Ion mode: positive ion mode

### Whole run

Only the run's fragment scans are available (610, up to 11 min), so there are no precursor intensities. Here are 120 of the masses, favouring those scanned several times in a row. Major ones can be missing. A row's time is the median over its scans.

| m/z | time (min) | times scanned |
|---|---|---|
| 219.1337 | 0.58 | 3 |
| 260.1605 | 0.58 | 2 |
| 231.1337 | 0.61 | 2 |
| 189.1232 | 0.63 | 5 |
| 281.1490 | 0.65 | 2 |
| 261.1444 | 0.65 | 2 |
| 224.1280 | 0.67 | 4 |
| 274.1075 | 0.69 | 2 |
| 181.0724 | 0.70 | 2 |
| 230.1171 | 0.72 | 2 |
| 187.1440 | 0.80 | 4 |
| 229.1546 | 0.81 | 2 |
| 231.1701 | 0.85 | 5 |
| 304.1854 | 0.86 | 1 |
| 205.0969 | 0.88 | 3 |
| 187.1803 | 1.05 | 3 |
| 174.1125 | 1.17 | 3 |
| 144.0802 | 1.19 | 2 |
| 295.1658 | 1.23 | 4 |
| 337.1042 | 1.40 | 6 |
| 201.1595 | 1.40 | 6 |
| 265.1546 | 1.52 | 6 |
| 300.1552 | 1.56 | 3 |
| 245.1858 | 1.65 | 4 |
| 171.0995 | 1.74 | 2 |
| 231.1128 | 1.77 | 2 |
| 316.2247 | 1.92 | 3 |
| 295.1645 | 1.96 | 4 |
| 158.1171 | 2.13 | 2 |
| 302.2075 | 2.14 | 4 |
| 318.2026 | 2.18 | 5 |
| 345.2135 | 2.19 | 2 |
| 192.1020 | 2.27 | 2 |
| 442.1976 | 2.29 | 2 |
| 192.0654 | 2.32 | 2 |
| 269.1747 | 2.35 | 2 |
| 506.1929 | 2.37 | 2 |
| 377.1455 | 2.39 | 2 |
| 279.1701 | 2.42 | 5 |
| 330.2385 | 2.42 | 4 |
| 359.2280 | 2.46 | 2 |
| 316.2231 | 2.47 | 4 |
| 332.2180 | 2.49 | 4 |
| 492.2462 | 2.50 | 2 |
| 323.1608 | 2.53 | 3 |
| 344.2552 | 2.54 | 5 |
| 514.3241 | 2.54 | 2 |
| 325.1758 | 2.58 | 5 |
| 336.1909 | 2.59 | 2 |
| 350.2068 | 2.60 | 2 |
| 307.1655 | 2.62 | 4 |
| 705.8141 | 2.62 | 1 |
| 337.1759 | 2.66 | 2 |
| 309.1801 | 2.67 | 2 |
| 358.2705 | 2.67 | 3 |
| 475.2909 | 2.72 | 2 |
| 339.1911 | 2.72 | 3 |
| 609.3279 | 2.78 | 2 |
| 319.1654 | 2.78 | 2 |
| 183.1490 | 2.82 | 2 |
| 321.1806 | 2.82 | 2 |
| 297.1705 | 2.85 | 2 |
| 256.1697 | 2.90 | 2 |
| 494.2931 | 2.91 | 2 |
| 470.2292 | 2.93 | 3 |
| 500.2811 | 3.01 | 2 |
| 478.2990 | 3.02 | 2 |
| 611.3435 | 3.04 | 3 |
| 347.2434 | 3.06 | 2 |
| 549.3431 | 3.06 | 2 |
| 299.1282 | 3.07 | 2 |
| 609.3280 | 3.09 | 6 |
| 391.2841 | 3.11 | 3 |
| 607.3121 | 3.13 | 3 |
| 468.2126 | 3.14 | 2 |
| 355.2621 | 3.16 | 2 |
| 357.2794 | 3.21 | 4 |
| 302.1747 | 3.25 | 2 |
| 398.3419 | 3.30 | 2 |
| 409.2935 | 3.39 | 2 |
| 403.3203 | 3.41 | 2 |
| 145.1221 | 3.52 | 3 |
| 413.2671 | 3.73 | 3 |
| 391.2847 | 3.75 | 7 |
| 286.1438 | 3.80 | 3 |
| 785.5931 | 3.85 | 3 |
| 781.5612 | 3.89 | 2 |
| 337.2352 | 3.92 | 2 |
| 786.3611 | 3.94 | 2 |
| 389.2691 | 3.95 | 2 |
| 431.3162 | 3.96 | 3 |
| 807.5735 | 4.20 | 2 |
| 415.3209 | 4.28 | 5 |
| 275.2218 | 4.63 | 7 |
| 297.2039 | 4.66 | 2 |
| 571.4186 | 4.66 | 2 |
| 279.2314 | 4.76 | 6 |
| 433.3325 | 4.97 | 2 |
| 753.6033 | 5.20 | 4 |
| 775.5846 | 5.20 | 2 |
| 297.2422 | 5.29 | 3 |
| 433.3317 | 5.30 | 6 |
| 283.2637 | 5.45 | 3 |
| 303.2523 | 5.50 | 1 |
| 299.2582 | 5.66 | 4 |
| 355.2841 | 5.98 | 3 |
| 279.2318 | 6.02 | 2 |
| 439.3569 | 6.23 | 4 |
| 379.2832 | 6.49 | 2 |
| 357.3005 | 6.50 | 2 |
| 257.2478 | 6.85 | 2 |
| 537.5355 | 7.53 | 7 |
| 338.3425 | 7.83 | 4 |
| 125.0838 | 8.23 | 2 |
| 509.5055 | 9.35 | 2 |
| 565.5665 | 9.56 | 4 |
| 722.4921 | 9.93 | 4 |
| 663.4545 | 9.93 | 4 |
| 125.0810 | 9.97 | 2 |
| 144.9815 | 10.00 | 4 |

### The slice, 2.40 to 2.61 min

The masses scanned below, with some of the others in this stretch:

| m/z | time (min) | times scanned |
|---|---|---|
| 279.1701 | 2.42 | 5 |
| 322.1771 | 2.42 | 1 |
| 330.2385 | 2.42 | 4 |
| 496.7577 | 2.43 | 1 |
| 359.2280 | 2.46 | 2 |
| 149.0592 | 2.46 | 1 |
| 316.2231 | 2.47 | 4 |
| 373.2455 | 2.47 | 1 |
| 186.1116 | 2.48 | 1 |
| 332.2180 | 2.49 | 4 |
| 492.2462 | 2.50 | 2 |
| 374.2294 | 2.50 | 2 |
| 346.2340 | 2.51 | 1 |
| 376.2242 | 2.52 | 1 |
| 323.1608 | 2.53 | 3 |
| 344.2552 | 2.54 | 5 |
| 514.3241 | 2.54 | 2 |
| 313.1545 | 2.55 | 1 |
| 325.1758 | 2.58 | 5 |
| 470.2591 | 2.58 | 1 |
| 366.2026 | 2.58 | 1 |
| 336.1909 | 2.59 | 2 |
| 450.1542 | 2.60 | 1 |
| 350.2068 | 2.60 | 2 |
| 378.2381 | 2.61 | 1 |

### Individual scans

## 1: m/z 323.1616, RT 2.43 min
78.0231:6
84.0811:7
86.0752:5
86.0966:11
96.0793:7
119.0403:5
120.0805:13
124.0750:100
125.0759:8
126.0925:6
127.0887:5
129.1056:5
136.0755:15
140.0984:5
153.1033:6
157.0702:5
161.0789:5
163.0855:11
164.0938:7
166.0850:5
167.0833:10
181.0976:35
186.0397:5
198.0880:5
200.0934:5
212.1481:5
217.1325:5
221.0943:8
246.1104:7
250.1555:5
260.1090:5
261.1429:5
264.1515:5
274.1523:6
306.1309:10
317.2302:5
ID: Tentative composition C16H23N2O5+. A better scan would help confirm this.
Peak assignments:
84.0811: C5H10N+
86.0966: C5H12N+
120.0805: C8H10N+
124.0750: C7H10NO+ (C9H13NO4 lost)
136.0755: C8H10NO+ (C8H13NO4 lost)
163.0855: C9H11N2O+ (C7H12O4 lost)
166.0850: C9H12NO2+ (C7H11NO3 lost)
181.0976: C9H13N2O2+ (C7H10O3 lost)
186.0397: C7H8NO5+ (C9H15N lost)
217.1325: C13H17N2O+ (C3H6O4 lost)
246.1104: C14H16NO3+ (C2H7NO2 lost)

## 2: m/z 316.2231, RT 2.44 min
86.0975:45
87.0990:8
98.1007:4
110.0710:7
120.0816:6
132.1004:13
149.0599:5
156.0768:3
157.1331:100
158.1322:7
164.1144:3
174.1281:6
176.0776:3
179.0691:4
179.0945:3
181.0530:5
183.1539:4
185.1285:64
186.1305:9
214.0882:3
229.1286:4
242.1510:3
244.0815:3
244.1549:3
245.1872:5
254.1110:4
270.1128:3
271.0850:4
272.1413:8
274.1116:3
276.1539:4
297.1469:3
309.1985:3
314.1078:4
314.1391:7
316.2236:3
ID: Ion C15H30N3O4+, likely [M+H]+ of C15H29N3O4; structure open. A better scan would help confirm this.
Peak assignments:
110.0710: C5H8N3+
120.0816: C8H10N+
149.0599: C9H9O2+
157.1331: C8H17N2O+ (C7H13NO3 lost)
174.1281: C12H16N+
185.1285: C9H17N2O2+ (C6H13NO2 lost)
245.1872: C12H25N2O3+ (C3H5NO lost)
316.2236: precursor

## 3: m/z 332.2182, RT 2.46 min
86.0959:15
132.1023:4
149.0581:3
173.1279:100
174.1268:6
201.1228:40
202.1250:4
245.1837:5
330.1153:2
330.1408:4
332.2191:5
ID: Ion C15H30N3O5+, likely [M+H]+ of C15H29N3O5; structure open. Class: Carboxylic acids and derivatives.
Peak assignments:
86.0959: C5H12N+
132.1023: C6H14NO2+
173.1279: C8H17N2O2+ (C7H13NO3 lost)
174.1268: C12H16N+
201.1228: C9H17N2O3+ (C6H13NO2 lost)
332.2191: precursor
Structure candidates for C15H29N3O5 [M+H]+, most likely first:
0.23 Ser-Leu-Leu, CC(C)CC(NC(=O)C(CC(C)C)NC(=O)C(N)CO)C(=O)O
0.09 Ser-Leu-Ile, CCC(C)C(NC(=O)C(CC(C)C)NC(=O)C(N)CO)C(=O)O
0.07 Ser-Ile-Leu, CCC(C)C(NC(=O)C(N)CO)C(=O)NC(CC(C)C)C(=O)O
0.05 Ser-Ile-Ile, CCC(C)C(NC(=O)C(NC(=O)C(N)CO)C(C)CC)C(=O)O
0.56 none of these

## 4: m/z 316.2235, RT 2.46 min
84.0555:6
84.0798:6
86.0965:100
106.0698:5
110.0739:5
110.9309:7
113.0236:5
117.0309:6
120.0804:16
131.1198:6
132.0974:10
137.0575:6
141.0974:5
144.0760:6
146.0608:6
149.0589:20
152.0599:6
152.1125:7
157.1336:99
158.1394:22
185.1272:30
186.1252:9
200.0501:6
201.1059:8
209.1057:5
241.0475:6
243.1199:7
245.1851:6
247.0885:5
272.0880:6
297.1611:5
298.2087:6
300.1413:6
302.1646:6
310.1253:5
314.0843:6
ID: Ion C15H30N3O4+, likely [M+H]+ of C15H29N3O4; structure open.
Peak assignments:
84.0555: C3H6N3+
84.0798: C5H10N+
86.0965: C5H12N+
113.0236: C5H5O3+
120.0804: C8H10N+
144.0760: C5H10N3O2+ (C10H20O2 lost)
146.0608: C9H8NO+
149.0589: C9H9O2+
157.1336: C8H17N2O+ (C7H13NO3 lost)
185.1272: C9H17N2O2+ (C6H13NO2 lost)
245.1851: C12H25N2O3+ (C3H5NO lost)

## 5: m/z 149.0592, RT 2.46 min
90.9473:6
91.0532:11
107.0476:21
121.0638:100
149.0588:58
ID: Ion formula C9H9O2+; adduct and structure open.
Peak assignments:
91.0532: C7H7+ (C2H2O2 lost)
121.0638: C8H9O+ (CO lost)
149.0588: precursor

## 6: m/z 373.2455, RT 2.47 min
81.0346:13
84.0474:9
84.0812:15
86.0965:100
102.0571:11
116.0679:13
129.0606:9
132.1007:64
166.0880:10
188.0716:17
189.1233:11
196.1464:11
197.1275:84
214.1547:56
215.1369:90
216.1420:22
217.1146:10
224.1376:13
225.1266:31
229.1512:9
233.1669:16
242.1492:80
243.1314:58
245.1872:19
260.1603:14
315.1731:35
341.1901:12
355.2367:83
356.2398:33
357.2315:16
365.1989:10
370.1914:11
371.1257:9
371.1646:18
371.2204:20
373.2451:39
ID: Ion C17H33N4O5+, likely [M+H]+ of C17H32N4O5; structure open.
Peak assignments:
84.0812: C5H10N+
86.0965: C5H12N+
188.0716: C11H10NO2+
189.1233: C8H17N2O3+ (C9H16N2O2 lost)
197.1275: C10H17N2O2+ (C7H16N2O3 lost)
214.1547: C10H20N3O2+ (C7H13NO3 lost)
224.1376: C11H18N3O2+ (C6H15NO3 lost)
242.1492: C11H20N3O3+ (C6H13NO2 lost)
245.1872: C12H25N2O3+ (C5H8N2O2 lost)
260.1603: C11H22N3O4+ (C6H11NO lost)
373.2451: precursor
Structure candidates for C17H32N4O5 [M+H]+, most likely first:
0.06 Gln-Leu-Leu, CC(C)CC(NC(=O)C(CC(C)C)NC(=O)C(N)CCC(N)=O)C(=O)O
0.04 Gln-Ile-Leu, CCC(C)C(NC(=O)C(N)CCC(N)=O)C(=O)NC(CC(C)C)C(=O)O
0.03 Gln-Leu-Ile, CCC(C)C(NC(=O)C(CC(C)C)NC(=O)C(N)CCC(N)=O)C(=O)O
0.87 none of these

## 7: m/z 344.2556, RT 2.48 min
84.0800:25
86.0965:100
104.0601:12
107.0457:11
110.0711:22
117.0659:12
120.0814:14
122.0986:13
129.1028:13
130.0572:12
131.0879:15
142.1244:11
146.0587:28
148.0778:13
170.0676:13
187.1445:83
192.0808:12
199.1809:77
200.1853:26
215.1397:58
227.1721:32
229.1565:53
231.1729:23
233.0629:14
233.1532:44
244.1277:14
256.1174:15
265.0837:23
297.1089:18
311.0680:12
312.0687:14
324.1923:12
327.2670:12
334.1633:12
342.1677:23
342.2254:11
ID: Ion C17H34N3O4+, likely [M+H]+ of C17H33N3O4; structure open. Class: Polypeptides. A better scan would help confirm this.
Peak assignments:
84.0800: C5H10N+
86.0965: C5H12N+
107.0457: C2H7N2O3+
110.0711: C5H8N3+
117.0659: C4H9N2O2+
120.0814: C8H10N+
129.1028: C6H13N2O+
146.0587: C9H8NO+
170.0676: C7H10N2O3+•
187.1445: C9H19N2O2+ (C8H15NO2 lost)
199.1809: C11H23N2O+ (C6H11NO3 lost)
215.1397: C10H19N2O3+ (C7H15NO lost)
229.1565: C14H19N3+•
233.1532: C15H21O2+
244.1277: C10H18N3O4+ (C7H16 lost)

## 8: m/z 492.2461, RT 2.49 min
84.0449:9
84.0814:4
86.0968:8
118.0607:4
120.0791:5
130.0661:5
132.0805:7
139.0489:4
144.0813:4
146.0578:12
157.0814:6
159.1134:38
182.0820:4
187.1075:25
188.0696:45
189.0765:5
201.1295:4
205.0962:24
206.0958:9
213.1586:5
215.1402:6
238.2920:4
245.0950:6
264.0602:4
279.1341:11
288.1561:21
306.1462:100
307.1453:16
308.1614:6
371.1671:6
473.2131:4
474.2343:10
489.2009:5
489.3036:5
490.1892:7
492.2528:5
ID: Ion C23H34N5O7+, likely [M+H]+ of C23H33N5O7; structure open.
Peak assignments:
84.0449: C4H6NO+
84.0814: C5H10N+
86.0968: C5H12N+
118.0607: C3H8N3O2+
132.0805: C9H10N+
159.1134: C7H15N2O2+
182.0820: C9H12NO3+
187.1075: C8H15N2O3+
188.0696: C11H10NO2+
205.0962: C11H13N2O2+
206.0958: C15H12N+
213.1586: C11H21N2O2+
215.1402: C10H19N2O3+
245.0950: C18H13O+
264.0602: C11H10N3O5+
279.1341: C14H19N2O4+
288.1561: C12H22N3O5+
474.2343: C23H32N5O6+ (H2O lost)
Structure candidates for C23H33N5O7 [M+H]+, most likely first:
0.18 CC(C)C(NC(=O)C(N)CO)C(=O)NC(C(=O)NC(Cc1c[nH]c2ccccc12)C(=O)O)C(C)O (in silico)
0.82 none of these

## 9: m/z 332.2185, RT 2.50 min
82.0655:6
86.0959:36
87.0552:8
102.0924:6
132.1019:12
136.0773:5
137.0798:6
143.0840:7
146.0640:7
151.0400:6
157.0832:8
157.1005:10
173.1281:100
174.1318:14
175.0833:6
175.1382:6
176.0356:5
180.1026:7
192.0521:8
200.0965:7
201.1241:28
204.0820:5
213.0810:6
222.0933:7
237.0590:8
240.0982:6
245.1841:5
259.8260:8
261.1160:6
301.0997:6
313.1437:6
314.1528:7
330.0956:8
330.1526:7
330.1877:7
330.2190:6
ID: Tentative composition C15H30N3O5+.
Peak assignments:
82.0655: C5H8N+
86.0959: C5H12N+
87.0552: C3H7N2O+
132.1019: C6H14NO2+
137.0798: C5H13O4+ (C10H17N3O lost)
157.1005: C12H13+
173.1281: C8H17N2O2+ (C7H13NO3 lost)
180.1026: C10H14NO2+
201.1241: C9H17N2O3+ (C6H13NO2 lost)
245.1841: C12H25N2O3+ (C3H5NO2 lost)
Structure candidates for C15H29N3O5 [M+H]+, most likely first:
0.19 Ser-Leu-Leu, CC(C)CC(NC(=O)C(CC(C)C)NC(=O)C(N)CO)C(=O)O
0.15 Ser-Ile-Ile, CCC(C)C(NC(=O)C(NC(=O)C(N)CO)C(C)CC)C(=O)O
0.09 Ser-Ile-Leu, CCC(C)C(NC(=O)C(N)CO)C(=O)NC(CC(C)C)C(=O)O
0.09 Thr-Val-Ile, CCC(C)C(NC(=O)C(NC(=O)C(N)C(C)O)C(C)C)C(=O)O
0.07 Thr-Val-Leu, CC(C)CC(NC(=O)C(NC(=O)C(N)C(C)O)C(C)C)C(=O)O
0.41 none of these

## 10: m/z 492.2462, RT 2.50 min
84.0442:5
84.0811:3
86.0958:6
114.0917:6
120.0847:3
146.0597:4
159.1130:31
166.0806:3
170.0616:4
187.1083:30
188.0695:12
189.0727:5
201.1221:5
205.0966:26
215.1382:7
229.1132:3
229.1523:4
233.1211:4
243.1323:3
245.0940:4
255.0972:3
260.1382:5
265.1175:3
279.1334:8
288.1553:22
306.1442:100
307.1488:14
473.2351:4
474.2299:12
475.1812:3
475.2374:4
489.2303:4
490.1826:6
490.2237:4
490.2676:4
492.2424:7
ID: Ion C23H34N5O7+, likely [M+H]+ of C23H33N5O7; structure open.
Peak assignments:
84.0442: C4H6NO+
86.0958: C5H12N+
114.0917: C6H12NO+
159.1130: C7H15N2O2+
187.1083: C8H15N2O3+
188.0695: C11H10NO2+
201.1221: C9H17N2O3+
205.0966: C11H13N2O2+
215.1382: C10H19N2O3+
260.1382: C14H18N3O2+
279.1334: C14H19N2O4+
288.1553: C12H22N3O5+
306.1442: C15H20N3O4+ (C8H14N2O3 lost)
492.2424: precursor
Structure candidates for C23H33N5O7 [M+H]+, most likely first:
0.18 CC(C)C(NC(=O)C(N)CO)C(=O)NC(C(=O)NC(Cc1c[nH]c2ccccc12)C(=O)O)C(C)O (in silico)
0.82 none of these

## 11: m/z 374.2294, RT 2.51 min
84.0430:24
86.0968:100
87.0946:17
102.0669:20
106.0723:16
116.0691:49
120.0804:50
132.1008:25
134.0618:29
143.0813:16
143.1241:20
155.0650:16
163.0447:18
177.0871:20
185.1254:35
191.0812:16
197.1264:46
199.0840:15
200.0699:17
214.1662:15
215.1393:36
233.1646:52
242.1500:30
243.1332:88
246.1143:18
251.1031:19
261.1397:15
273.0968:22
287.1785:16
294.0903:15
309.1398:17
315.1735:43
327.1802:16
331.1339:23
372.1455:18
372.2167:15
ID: Tentative composition C17H32N3O6+.

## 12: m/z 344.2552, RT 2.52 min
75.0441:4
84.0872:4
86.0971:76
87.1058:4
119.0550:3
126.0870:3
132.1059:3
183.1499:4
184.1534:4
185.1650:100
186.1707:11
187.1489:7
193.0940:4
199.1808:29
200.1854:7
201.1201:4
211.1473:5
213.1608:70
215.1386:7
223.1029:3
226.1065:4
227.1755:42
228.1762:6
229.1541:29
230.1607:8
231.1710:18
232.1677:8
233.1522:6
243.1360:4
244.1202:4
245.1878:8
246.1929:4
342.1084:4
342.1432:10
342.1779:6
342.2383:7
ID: Tentatively Ile-Val-Leu, CCC(C)C(N)C(=O)NC(C(=O)NC(CC(C)C)C(=O)O)C(C)C or a related isomer (C17H33N3O4, [M+H]+). Class: Polypeptides.
Peak assignments:
86.0971: C5H12N+
185.1650: C10H21N2O+ (C7H13NO3 lost)
187.1489: C14H19+
199.1808: C11H23N2O+ (C6H11NO3 lost)
211.1473: C16H19+
213.1608: C11H21N2O2+ (C6H13NO2 lost)
215.1386: C10H19N2O3+ (C7H15NO lost)
227.1755: C12H23N2O2+ (C5H11NO2 lost)
229.1541: C11H21N2O3+ (C6H13NO lost)
231.1710: C11H23N2O3+ (C6H11NO lost)
232.1677: C15H22NO+
233.1522: C15H21O2+

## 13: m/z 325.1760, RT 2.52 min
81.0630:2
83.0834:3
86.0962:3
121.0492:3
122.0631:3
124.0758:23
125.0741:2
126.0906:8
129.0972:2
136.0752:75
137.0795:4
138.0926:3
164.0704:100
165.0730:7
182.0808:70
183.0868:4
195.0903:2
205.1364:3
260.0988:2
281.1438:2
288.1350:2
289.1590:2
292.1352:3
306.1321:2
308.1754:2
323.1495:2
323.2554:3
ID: Tentative composition C16H25N2O5+. A better scan would help confirm this.
Peak assignments:
124.0758: C7H10NO+
126.0906: C7H12NO+ (C9H13NO4 lost)
136.0752: C8H10NO+ (C8H15NO4 lost)
164.0704: C9H10NO2+ (C7H15NO3 lost)
182.0808: C9H12NO3+ (C7H13NO2 lost)

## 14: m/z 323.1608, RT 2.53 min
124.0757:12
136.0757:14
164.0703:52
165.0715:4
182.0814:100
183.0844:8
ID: Tentative composition C16H23N2O5+.
Peak assignments:
124.0757: C7H10NO+ (C9H13NO4 lost)
136.0757: C8H10NO+ (C8H13NO4 lost)
164.0703: C9H10NO2+ (C7H13NO3 lost)
182.0814: C9H12NO3+ (C7H11NO2 lost)

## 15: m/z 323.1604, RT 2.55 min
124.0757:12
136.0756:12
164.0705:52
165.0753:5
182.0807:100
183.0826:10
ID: Tentative composition C16H23N2O5+.
Peak assignments:
124.0757: C7H10NO+ (C9H13NO4 lost)
136.0756: C8H10NO+ (C8H13NO4 lost)
164.0705: C9H10NO2+ (C7H13NO3 lost)
182.0807: C9H12NO3+ (C7H11NO2 lost)

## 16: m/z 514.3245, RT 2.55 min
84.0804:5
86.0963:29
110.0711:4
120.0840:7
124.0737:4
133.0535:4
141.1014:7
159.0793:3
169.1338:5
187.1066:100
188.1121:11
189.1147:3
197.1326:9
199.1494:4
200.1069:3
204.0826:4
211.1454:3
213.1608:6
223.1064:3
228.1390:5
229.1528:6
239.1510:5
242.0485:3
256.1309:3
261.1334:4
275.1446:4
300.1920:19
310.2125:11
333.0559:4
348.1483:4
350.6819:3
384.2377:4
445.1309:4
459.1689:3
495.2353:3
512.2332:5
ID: Ion C24H44N5O7+, likely [M+H]+ of C24H43N5O7; structure open. A better scan would help confirm this.
Peak assignments:
84.0804: C5H10N+
86.0963: C5H12N+
110.0711: C5H8N3+
141.1014: C7H13N2O+
169.1338: C9H17N2O+
187.1066: C8H15N2O3+
197.1326: C15H17+
213.1608: C11H21N2O2+
228.1390: C15H18NO+
239.1510: C11H19N4O2+
300.1920: C14H26N3O4+
310.2125: C16H28N3O3+

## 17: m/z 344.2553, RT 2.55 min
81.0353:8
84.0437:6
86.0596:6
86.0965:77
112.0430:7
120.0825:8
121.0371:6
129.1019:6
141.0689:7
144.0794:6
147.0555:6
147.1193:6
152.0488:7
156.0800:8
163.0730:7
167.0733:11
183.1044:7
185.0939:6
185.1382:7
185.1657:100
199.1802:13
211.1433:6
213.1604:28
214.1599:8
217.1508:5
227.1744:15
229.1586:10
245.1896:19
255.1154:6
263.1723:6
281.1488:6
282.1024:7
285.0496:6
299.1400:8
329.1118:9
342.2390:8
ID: Ion C17H34N3O4+, likely [M+H]+ of C17H33N3O4; structure open.
Peak assignments:
84.0437: C4H6NO+
86.0596: C4H8NO+
86.0965: C5H12N+
129.1019: C6H13N2O+
141.0689: C11H9+
144.0794: C10H10N+
147.0555: C8H7N2O+
152.0488: C11H6N+
156.0800: C11H10N+
167.0733: C12H9N+•
185.1657: C10H21N2O+ (C7H13NO3 lost)
199.1802: C11H23N2O+ (C6H11NO3 lost)
211.1433: C11H19N2O2+ (C6H15NO2 lost)
213.1604: C11H21N2O2+ (C6H13NO2 lost)
214.1599: C15H20N+
227.1744: C12H23N2O2+ (C5H11NO2 lost)
229.1586: C16H21O+
245.1896: C15H23N3+•
Structure candidates for C17H33N3O4 [M+H]+, most likely first:
0.32 Val-Ile-Ile, CCC(C)C(NC(=O)C(NC(=O)C(N)C(C)C)C(C)CC)C(=O)O
0.14 Val-Ile-Leu, CCC(C)C(NC(=O)C(N)C(C)C)C(=O)NC(CC(C)C)C(=O)O
0.03 Leu-Val-Ile, CCC(C)C(NC(=O)C(NC(=O)C(N)CC(C)C)C(C)C)C(=O)O
0.03 Ile-Val-Ile, CCC(C)C(N)C(=O)NC(C(=O)NC(C(=O)O)C(C)CC)C(C)C
0.48 none of these

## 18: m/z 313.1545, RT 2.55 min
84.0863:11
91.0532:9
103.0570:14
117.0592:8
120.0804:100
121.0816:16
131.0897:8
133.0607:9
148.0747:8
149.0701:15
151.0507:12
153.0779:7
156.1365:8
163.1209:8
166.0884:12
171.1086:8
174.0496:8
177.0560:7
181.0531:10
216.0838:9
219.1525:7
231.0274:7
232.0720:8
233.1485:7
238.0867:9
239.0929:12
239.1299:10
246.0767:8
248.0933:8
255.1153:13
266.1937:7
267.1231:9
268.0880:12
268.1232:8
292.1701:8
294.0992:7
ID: Ion C18H21N2O3+, likely [M+H]+ of C18H20N2O3; structure open. Class: Carboxylic acids and derivatives.
Peak assignments:
91.0532: C7H7+
120.0804: C8H10N+ (C10H11NO3 lost)
133.0607: C4H9N2O3+ (C14H12 lost)
148.0747: C9H10NO+ (C9H11NO2 lost)
149.0701: C8H9N2O+ (C10H12O2 lost)
151.0507: C7H7N2O2+ (C11H14O lost)
181.0531: C12H7NO+•
238.0867: C15H12NO2+ (C3H9NO lost)
239.0929: C15H13NO2+•
239.1299: C16H17NO+•
Structure candidates for C18H20N2O3 [M+H]+, most likely first:
0.26 Phe-Phe, NC(Cc1ccccc1)C(=O)NC(Cc1ccccc1)C(=O)O
0.03 Cc1ccc(NC(=O)NC(Cc2ccccc2)C(=O)O)cc1C
0.71 none of these

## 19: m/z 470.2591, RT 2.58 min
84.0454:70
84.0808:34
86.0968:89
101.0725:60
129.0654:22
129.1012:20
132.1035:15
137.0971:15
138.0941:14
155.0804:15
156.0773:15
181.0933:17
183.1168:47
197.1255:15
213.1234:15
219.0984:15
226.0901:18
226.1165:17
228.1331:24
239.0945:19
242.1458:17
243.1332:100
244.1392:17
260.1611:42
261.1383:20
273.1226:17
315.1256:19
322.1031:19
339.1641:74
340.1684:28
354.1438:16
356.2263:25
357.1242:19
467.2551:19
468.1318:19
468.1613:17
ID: Ion C21H36N5O7+, likely [M+H]+ of C21H35N5O7; structure open. A better scan would help confirm this.
Peak assignments:
84.0808: C5H10N+
86.0968: C5H12N+
129.0654: C5H9N2O2+
129.1012: C6H13N2O+
155.0804: C7H11N2O2+
156.0773: C6H10N3O2+
181.0933: C4H13N4O4+
183.1168: C14H15+
197.1255: C5H17N4O4+
213.1234: C10H17N2O3+
219.0984: C8H15N2O5+
228.1331: C10H18N3O3+
239.0945: C15H13NO2+•
242.1458: C6H20N5O5+
243.1332: C11H19N2O4+
260.1611: C11H22N3O4+
261.1383: C18H17N2+
322.1031: C16H18O7+•
339.1641: C15H23N4O5+ (C6H13NO2 lost)
354.1438: C16H22N2O7+•
Structure candidates for C21H35N5O7 [M+H]+, most likely first:
0.09 CC(C)CC(NC(=O)C(CCC(N)=O)NC(=O)C(NC(=O)C1CCC(=O)N1)C(C)C)C(=O)O (in silico)
0.05 CCC(C)C(NC(=O)C(CCC(N)=O)NC(=O)C(NC(=O)C1CCC(=O)N1)C(C)C)C(=O)O (in silico)
0.86 none of these

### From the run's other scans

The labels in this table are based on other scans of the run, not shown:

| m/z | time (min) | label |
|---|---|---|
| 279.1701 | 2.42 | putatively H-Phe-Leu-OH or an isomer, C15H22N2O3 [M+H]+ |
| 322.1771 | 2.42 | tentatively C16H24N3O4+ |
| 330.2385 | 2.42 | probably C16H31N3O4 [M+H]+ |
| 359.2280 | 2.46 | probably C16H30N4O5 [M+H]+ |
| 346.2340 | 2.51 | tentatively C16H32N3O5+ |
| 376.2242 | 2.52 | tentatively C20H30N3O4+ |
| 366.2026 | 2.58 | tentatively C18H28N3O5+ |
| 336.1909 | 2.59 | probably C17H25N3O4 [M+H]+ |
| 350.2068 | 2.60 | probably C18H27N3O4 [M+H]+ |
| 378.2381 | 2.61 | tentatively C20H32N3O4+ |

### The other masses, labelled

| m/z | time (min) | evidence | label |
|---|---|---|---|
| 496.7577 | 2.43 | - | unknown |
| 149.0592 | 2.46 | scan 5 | C9H9O2+ |
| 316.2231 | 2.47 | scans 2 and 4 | probably C15H29N3O4 [M+H]+ |
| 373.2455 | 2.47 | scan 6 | probably C17H32N4O5 [M+H]+ |
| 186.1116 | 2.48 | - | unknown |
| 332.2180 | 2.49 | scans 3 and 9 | probably C15H29N3O5 [M+H]+ |
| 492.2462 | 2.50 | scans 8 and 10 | probably C23H33N5O7 [M+H]+ |
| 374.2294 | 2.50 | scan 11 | tentatively C17H32N3O6+ |
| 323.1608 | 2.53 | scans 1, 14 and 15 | tentatively C16H23N2O5+ |
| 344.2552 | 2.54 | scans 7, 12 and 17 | tentatively Ile-Val-Leu or an isomer, C17H33N3O4 [M+H]+ |
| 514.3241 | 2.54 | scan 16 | probably C24H43N5O7 [M+H]+ |
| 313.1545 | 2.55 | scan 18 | probably C18H20N2O3 [M+H]+ |
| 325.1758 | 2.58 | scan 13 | tentatively C16H25N2O5+ |
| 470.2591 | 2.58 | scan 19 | probably C21H35N5O7 [M+H]+ |
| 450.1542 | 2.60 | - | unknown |